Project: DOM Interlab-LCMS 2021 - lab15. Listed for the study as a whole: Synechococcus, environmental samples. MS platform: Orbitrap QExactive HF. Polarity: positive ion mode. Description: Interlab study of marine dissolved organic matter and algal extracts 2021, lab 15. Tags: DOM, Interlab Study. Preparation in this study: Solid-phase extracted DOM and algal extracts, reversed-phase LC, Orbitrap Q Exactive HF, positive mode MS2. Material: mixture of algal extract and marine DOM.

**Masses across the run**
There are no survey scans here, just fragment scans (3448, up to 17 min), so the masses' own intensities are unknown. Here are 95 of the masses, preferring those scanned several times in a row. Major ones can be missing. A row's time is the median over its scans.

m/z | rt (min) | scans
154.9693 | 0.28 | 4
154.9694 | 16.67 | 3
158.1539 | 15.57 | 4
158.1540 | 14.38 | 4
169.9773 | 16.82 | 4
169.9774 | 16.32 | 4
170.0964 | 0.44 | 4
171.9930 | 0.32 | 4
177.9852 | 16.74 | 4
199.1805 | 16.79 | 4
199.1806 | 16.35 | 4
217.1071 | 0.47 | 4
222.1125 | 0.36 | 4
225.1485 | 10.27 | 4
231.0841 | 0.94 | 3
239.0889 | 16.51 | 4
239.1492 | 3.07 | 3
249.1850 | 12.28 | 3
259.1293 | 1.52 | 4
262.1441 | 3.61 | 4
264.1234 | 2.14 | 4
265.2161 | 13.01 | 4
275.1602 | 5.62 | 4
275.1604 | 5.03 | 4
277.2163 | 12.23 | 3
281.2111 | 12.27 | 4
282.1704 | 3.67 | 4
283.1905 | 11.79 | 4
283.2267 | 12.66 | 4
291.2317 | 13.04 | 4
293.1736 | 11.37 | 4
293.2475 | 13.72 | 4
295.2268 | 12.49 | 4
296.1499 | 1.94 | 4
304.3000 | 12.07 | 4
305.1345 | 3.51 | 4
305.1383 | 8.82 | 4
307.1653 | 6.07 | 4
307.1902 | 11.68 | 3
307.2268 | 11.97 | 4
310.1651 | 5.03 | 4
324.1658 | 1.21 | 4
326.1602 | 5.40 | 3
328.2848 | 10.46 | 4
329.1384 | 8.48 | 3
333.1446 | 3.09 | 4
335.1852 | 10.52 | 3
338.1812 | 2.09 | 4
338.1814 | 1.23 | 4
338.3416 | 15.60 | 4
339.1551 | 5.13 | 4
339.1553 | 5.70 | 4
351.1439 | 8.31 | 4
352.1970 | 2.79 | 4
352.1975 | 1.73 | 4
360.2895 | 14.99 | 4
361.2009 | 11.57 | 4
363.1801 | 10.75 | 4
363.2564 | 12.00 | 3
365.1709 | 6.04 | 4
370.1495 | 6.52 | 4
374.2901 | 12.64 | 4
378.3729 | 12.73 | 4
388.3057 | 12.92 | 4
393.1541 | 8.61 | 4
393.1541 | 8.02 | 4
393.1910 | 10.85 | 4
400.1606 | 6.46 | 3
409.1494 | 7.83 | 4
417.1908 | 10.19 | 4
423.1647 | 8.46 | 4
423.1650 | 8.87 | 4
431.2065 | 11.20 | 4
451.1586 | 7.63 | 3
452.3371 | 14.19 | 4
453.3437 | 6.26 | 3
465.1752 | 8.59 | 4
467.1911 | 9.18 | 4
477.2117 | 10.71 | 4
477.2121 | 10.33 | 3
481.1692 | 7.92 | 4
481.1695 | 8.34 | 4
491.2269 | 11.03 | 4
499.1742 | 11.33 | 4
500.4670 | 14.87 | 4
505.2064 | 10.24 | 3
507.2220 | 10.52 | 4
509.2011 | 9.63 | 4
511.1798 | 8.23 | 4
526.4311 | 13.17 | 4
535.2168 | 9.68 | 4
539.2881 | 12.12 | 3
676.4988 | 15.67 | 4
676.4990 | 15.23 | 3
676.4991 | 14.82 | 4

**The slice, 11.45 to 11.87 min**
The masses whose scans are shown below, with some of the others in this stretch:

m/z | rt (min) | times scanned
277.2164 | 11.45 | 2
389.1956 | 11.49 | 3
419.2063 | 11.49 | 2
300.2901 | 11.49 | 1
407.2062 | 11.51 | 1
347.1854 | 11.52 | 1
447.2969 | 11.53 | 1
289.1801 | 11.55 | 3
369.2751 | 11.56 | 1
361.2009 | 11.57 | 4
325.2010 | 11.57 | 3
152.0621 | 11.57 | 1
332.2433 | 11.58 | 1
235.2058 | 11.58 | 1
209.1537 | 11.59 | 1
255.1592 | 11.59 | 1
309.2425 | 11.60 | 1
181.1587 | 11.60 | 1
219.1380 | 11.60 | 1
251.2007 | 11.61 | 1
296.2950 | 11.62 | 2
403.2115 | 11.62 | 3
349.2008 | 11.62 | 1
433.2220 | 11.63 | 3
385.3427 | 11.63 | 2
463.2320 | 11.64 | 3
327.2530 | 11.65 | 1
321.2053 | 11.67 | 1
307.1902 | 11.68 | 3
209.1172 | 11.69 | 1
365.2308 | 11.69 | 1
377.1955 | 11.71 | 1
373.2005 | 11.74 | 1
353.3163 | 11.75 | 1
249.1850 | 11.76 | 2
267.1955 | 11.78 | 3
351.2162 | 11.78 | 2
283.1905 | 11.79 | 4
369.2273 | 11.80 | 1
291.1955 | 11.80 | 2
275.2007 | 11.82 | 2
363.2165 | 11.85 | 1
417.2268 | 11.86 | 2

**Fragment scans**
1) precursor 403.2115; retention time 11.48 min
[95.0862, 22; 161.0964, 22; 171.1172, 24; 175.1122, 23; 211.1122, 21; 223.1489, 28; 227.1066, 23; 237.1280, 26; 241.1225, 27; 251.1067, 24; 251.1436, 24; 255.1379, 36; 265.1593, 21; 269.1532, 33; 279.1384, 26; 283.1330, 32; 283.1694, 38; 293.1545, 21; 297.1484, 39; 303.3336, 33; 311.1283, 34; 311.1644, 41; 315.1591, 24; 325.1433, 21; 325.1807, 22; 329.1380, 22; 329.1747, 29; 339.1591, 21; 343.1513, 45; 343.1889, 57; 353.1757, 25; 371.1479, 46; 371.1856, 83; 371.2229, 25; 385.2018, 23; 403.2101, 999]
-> The ion is C23H31O6+.
Annotated peaks: 403.2101 C23H31O6+ precursor; 385.2018 C23H29O5+; 371.1856 C22H27O5+; 353.1757 C22H25O4+; 339.1591 C21H23O4+; 329.1747 C20H25O4+; 329.1380 C19H21O5+; 325.1807 C21H25O3+; 325.1433 C20H21O4+; 315.1591 C19H23O4+; 311.1644 C20H23O3+; 297.1484 C19H21O3+; 293.1545 C20H21O2+; 283.1694 C19H23O2+; 283.1330 C18H19O3+; 269.1532 C18H21O2+; 265.1593 C19H21O+; 255.1379 C17H19O2+; 251.1436 C18H19O+; 241.1225 C16H17O2+; 237.1280 C17H17O+; 227.1066 C15H15O2+; 223.1489 C17H19+; 211.1122 C15H15O+; 175.1122 C12H15O+; 171.1172 C13H15+; 161.0964 C11H13O+; 95.0862 C7H11+

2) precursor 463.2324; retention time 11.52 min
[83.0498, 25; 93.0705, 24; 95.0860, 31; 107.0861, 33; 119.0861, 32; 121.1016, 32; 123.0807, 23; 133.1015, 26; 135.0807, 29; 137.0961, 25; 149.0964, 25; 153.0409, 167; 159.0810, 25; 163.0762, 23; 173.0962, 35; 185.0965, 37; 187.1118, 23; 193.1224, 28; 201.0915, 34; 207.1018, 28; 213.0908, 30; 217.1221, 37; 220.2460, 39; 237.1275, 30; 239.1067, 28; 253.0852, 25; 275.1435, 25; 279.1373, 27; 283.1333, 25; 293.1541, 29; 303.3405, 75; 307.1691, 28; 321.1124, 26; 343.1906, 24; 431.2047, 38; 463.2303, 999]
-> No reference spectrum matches. No formula scored well. Fragments with one fitting formula: 149.0964 C10H13O+, 137.0961 C9H13O+, 135.0807 C9H11O+, 133.1015 C10H13+, 123.0807 C8H11O+, 121.1016 C9H13+, 119.0861 C9H11+, 107.0861 C8H11+, 95.0860 C7H11+, 93.0705 C7H9+, 83.0498 C5H7O+.

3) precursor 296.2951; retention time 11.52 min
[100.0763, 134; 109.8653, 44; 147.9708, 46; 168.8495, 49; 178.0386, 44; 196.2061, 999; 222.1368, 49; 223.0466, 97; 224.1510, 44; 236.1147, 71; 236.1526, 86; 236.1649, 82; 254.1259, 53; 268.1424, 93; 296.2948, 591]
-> Ion formula probably C19H38NO+.
Annotated peaks: 296.2948 C19H38NO+ precursor; 196.2061 C13H26N+; 100.0763 C5H10NO+

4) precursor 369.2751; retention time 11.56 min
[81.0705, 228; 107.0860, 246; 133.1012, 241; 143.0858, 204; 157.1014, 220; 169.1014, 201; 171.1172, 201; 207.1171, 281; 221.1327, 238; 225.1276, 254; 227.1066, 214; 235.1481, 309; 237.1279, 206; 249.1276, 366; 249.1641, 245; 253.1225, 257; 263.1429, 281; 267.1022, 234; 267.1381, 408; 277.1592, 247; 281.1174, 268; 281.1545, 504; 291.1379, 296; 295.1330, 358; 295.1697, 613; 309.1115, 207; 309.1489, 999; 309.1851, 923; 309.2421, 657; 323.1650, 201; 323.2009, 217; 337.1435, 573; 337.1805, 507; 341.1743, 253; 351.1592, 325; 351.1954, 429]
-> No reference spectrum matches. No formula scored well. Fragments with one fitting formula: 169.1014 C13H13+, 157.1014 C12H13+, 143.0858 C11H11+, 133.1012 C10H13+, 107.0860 C8H11+, 81.0705 C6H9+.

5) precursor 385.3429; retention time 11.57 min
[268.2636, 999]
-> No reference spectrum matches. Ranked ion formulas (unconfirmed): C22H45N2O3+ 0.23.

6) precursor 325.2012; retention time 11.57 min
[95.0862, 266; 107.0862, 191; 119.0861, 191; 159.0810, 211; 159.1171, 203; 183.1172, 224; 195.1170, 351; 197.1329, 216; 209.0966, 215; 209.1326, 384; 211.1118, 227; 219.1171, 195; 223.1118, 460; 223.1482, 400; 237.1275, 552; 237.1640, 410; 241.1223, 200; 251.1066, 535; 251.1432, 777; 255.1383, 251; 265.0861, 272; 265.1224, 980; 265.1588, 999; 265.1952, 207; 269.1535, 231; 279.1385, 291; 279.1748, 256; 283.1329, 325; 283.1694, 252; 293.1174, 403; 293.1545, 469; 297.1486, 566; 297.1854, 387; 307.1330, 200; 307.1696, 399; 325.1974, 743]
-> Probably not a sample metabolite as such: calcium adduct ion, CaC13H32N3O2Na+.

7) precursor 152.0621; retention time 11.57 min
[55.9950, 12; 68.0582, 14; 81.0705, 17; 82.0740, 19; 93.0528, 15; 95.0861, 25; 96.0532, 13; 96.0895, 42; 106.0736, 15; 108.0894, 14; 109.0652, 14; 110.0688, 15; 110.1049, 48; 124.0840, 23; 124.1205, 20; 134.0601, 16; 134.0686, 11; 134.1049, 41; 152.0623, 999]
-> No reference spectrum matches. No formula scored well.

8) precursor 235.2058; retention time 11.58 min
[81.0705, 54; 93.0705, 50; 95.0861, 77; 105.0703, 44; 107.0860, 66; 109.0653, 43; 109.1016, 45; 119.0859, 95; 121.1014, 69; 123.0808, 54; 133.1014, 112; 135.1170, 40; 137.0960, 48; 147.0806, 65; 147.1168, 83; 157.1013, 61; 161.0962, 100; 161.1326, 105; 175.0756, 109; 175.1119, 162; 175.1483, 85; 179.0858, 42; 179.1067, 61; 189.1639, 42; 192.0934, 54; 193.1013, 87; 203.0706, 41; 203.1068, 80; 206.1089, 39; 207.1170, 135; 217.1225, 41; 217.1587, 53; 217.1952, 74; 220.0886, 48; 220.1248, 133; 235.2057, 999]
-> Ion formula probably C16H27O+.

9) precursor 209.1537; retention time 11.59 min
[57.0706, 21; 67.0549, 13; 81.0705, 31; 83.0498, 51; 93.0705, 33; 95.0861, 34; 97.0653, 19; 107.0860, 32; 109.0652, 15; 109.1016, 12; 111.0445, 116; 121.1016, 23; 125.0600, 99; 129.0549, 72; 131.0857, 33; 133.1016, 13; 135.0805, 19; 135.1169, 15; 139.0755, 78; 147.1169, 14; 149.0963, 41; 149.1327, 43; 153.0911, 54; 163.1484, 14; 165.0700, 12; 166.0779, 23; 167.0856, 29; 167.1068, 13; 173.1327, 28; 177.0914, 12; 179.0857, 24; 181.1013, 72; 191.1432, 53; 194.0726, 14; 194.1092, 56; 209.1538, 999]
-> The ion is C13H21O2+.
Annotated peaks: 209.1538 C13H21O2+ precursor; 191.1432 C13H19O+; 173.1327 C13H17+; 167.1068 C10H15O2+; 163.1484 C12H19+; 153.0911 C9H13O2+; 149.1327 C11H17+; 149.0963 C10H13O+; 147.1169 C11H15+; 139.0755 C8H11O2+; 135.1169 C10H15+; 135.0805 C9H11O+; 133.1016 C10H13+; 131.0857 C10H11+; 125.0600 C7H9O2+; 121.1016 C9H13+; 111.0445 C6H7O2+; 109.1016 C8H13+; 109.0652 C7H9O+; 107.0860 C8H11+; 97.0653 C6H9O+; 95.0861 C7H11+; 93.0705 C7H9+; 83.0498 C5H7O+; 81.0705 C6H9+; 67.0549 C5H7+; 57.0706 C4H9+

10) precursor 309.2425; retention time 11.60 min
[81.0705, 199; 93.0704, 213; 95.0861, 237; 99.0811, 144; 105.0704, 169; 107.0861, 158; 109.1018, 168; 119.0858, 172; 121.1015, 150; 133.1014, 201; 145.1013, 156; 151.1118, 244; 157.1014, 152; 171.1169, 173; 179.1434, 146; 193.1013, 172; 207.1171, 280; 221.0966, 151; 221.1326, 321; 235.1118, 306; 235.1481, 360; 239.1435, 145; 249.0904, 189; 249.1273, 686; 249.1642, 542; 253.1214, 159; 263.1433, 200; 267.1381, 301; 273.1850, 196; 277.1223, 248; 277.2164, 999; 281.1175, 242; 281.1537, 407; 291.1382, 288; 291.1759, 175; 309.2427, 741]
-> Ion formula probably C19H33O3+.

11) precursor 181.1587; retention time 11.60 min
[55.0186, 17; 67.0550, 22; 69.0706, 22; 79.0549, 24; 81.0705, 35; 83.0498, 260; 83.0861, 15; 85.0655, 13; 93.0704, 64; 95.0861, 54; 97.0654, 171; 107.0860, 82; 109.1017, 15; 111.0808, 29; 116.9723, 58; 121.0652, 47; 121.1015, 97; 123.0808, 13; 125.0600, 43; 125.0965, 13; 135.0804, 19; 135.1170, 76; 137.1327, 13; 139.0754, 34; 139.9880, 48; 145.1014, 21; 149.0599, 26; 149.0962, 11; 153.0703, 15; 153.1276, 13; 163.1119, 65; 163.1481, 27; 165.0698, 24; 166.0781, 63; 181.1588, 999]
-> The ion is C12H21O+.
Annotated peaks: 181.1588 C12H21O+ precursor; 163.1481 C12H19+; 153.1276 C10H17O+; 137.1327 C10H17+; 135.1170 C10H15+; 125.0965 C8H13O+; 123.0808 C8H11O+; 121.1015 C9H13+; 111.0808 C7H11O+; 109.1017 C8H13+; 107.0860 C8H11+; 97.0654 C6H9O+; 95.0861 C7H11+; 93.0704 C7H9+; 85.0655 C5H9O+; 83.0861 C6H11+; 83.0498 C5H7O+; 81.0705 C6H9+; 79.0549 C6H7+; 69.0706 C5H9+; 67.0550 C5H7+; 55.0186 C3H3O+

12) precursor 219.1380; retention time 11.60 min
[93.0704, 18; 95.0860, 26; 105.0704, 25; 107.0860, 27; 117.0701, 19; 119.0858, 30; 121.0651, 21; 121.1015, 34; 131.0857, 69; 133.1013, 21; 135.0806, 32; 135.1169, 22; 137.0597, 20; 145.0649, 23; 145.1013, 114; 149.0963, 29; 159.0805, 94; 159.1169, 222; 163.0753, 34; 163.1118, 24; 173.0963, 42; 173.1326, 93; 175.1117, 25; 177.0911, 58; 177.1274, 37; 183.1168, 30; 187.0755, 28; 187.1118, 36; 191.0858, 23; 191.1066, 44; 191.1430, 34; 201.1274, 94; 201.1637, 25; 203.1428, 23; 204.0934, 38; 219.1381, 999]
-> The ion is C14H19O2+.
Annotated peaks: 219.1381 C14H19O2+ precursor; 201.1274 C14H17O+; 191.1430 C13H19O+; 191.1066 C12H15O2+; 187.1118 C13H15O+; 183.1168 C14H15+; 177.1274 C12H17O+; 177.0911 C11H13O2+; 175.1117 C12H15O+; 173.1326 C13H17+; 173.0963 C12H13O+; 163.1118 C11H15O+; 163.0753 C10H11O2+; 159.1169 C12H15+; 159.0805 C11H11O+; 149.0963 C10H13O+; 145.1013 C11H13+; 145.0649 C10H9O+; 137.0597 C8H9O2+; 135.1169 C10H15+; 135.0806 C9H11O+; 133.1013 C10H13+; 131.0857 C10H11+; 121.1015 C9H13+; 121.0651 C8H9O+; 119.0858 C9H11+; 117.0701 C9H9+; 107.0860 C8H11+; 105.0704 C8H9+; 95.0860 C7H11+; 93.0704 C7H9+

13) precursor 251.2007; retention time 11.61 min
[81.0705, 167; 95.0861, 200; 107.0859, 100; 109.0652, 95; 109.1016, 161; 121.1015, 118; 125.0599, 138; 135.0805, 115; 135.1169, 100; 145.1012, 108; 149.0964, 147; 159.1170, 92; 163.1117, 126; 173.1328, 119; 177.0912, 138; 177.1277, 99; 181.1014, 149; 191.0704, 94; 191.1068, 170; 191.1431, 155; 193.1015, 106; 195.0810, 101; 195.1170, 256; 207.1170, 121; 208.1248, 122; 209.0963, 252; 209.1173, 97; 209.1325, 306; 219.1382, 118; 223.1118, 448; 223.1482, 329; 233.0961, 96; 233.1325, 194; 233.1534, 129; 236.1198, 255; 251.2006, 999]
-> Ion formula probably C16H27O2+.

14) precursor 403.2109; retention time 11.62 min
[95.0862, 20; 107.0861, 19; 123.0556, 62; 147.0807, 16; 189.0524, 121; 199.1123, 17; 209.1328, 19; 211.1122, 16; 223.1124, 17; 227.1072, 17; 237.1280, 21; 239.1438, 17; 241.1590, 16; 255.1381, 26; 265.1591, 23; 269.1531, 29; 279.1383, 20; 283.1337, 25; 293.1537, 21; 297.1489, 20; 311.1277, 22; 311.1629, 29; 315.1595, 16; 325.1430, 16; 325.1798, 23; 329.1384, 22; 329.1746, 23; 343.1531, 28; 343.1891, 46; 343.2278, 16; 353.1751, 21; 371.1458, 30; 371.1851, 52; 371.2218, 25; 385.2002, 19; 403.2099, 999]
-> Ion formula probably C23H31O6+.
Annotated peaks: 403.2099 C23H31O6+ precursor; 385.2002 C23H29O5+; 371.1851 C22H27O5+; 353.1751 C22H25O4+; 329.1746 C20H25O4+; 329.1384 C19H21O5+; 325.1798 C21H25O3+; 325.1430 C20H21O4+; 315.1595 C19H23O4+; 297.1489 C19H21O3+; 293.1537 C20H21O2+; 283.1337 C18H19O3+; 269.1531 C18H21O2+; 265.1591 C19H21O+; 255.1381 C17H19O2+; 241.1590 C17H21O+; 239.1438 C17H19O+; 237.1280 C17H17O+; 227.1072 C15H15O2+; 223.1124 C16H15O+; 211.1122 C15H15O+; 209.1328 C16H17+; 199.1123 C14H15O+; 147.0807 C10H11O+; 107.0861 C8H11+; 95.0862 C7H11+

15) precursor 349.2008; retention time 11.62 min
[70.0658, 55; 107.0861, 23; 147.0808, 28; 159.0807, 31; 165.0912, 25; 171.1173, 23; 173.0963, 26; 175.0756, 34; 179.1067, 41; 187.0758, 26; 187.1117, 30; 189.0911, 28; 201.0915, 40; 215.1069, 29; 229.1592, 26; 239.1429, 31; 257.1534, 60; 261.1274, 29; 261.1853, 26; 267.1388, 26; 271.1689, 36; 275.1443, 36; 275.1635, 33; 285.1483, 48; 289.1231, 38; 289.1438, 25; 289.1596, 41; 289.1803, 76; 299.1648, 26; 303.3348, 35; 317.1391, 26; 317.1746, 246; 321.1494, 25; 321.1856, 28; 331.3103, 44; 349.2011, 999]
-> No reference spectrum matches. No formula scored well. Losses from the precursor: CH4O to 317.1746, C2H4O2 to 289.1803. Fragments with one fitting formula: 171.1173 C13H15+, 107.0861 C8H11+, 70.0658 C4H8N+.

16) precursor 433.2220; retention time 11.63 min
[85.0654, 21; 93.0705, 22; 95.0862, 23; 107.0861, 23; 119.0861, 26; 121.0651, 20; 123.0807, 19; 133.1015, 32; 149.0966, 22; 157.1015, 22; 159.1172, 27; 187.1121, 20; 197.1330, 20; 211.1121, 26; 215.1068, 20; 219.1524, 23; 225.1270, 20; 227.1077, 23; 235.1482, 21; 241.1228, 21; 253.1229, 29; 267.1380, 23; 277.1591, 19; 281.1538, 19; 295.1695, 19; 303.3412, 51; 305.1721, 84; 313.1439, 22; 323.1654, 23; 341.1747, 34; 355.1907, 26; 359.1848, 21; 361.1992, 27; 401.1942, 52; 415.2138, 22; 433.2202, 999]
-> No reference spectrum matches. No formula scored well. Fragments with one fitting formula: 159.1172 C12H15+, 157.1015 C12H13+, 149.0966 C10H13O+, 133.1015 C10H13+, 123.0807 C8H11O+, 121.0651 C8H9O+, 119.0861 C9H11+, 107.0861 C8H11+, 95.0862 C7H11+, 93.0705 C7H9+, 85.0654 C5H9O+.

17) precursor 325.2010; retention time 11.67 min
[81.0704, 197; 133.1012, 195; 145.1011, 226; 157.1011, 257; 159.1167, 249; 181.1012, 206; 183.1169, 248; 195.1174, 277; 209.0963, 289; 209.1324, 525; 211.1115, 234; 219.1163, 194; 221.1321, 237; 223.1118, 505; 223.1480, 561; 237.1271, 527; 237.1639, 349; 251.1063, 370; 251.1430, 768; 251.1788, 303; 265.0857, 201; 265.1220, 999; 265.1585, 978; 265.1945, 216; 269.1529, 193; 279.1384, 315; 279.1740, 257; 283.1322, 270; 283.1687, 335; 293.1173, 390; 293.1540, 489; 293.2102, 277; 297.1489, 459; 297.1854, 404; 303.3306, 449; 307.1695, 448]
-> Probably not a sample metabolite as such: calcium adduct ion, CaC13H32N3O2Na+.

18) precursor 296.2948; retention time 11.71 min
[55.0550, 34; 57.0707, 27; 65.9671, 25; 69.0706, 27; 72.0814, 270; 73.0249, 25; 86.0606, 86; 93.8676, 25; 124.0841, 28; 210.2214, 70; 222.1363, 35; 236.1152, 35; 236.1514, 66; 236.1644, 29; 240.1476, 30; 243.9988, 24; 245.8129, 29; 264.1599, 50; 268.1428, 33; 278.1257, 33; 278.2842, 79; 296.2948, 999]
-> Ion formula probably C19H38NO+.
Annotated peaks: 296.2948 C19H38NO+ precursor; 278.2842 C19H36N+; 210.2214 C14H28N+; 86.0606 C4H8NO+; 72.0814 C4H10N+; 69.0706 C5H9+; 57.0707 C4H9+; 55.0550 C4H7+

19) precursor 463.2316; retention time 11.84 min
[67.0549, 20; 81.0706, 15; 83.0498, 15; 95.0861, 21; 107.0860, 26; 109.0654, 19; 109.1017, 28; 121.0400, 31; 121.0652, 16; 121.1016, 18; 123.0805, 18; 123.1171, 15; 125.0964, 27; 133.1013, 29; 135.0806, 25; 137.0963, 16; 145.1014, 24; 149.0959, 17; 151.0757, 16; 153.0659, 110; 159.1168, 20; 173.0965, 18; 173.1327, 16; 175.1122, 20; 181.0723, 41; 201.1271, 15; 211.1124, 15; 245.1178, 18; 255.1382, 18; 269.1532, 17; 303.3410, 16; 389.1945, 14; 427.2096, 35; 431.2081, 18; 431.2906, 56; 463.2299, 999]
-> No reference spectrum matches. No formula scored well. Fragments with one fitting formula: 173.1327 C13H17+, 159.1168 C12H15+, 153.0659 C7H9N2O2+, 145.1014 C11H13+, 137.0963 C9H13O+, 135.0806 C9H11O+, 133.1013 C10H13+, 125.0964 C8H13O+, 123.1171 C9H15+, 123.0805 C8H11O+, 121.1016 C9H13+, 121.0652 C8H9O+, 109.1017 C8H13+, 109.0654 C7H9O+, 107.0860 C8H11+, 95.0861 C7H11+, 83.0498 C5H7O+, 81.0706 C6H9+, 67.0549 C5H7+.

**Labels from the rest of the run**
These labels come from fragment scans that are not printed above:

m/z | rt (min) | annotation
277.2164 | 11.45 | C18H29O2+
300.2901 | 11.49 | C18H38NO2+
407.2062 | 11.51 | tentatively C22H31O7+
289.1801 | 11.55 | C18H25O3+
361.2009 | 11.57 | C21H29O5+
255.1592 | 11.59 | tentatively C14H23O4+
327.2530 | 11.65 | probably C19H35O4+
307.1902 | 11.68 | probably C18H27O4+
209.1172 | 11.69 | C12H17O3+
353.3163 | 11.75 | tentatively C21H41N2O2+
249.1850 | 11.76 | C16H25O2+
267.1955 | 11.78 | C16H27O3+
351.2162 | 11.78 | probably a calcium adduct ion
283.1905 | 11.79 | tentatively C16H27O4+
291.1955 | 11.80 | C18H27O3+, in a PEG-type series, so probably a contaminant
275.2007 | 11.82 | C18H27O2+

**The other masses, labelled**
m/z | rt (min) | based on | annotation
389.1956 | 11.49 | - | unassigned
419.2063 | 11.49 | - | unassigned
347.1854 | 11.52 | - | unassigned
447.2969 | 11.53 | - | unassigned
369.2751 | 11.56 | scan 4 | unassigned
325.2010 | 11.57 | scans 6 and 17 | probably a calcium adduct ion
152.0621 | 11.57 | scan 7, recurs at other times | unassigned (perhaps background, or a peak's tail)
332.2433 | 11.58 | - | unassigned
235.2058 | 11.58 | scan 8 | tentatively C16H27O+
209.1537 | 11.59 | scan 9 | C13H21O2+
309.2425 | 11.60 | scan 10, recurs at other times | tentatively C19H33O3+ (perhaps background, or a peak's tail)
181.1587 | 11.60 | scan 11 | C12H21O+
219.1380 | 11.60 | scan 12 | C14H19O2+
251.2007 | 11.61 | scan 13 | tentatively C16H27O2+
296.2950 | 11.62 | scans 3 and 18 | tentatively C19H38NO+
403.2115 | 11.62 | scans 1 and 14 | C23H31O6+
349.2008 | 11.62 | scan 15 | unassigned
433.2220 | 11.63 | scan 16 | unassigned
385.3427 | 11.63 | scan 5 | unassigned
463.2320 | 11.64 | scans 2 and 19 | unassigned
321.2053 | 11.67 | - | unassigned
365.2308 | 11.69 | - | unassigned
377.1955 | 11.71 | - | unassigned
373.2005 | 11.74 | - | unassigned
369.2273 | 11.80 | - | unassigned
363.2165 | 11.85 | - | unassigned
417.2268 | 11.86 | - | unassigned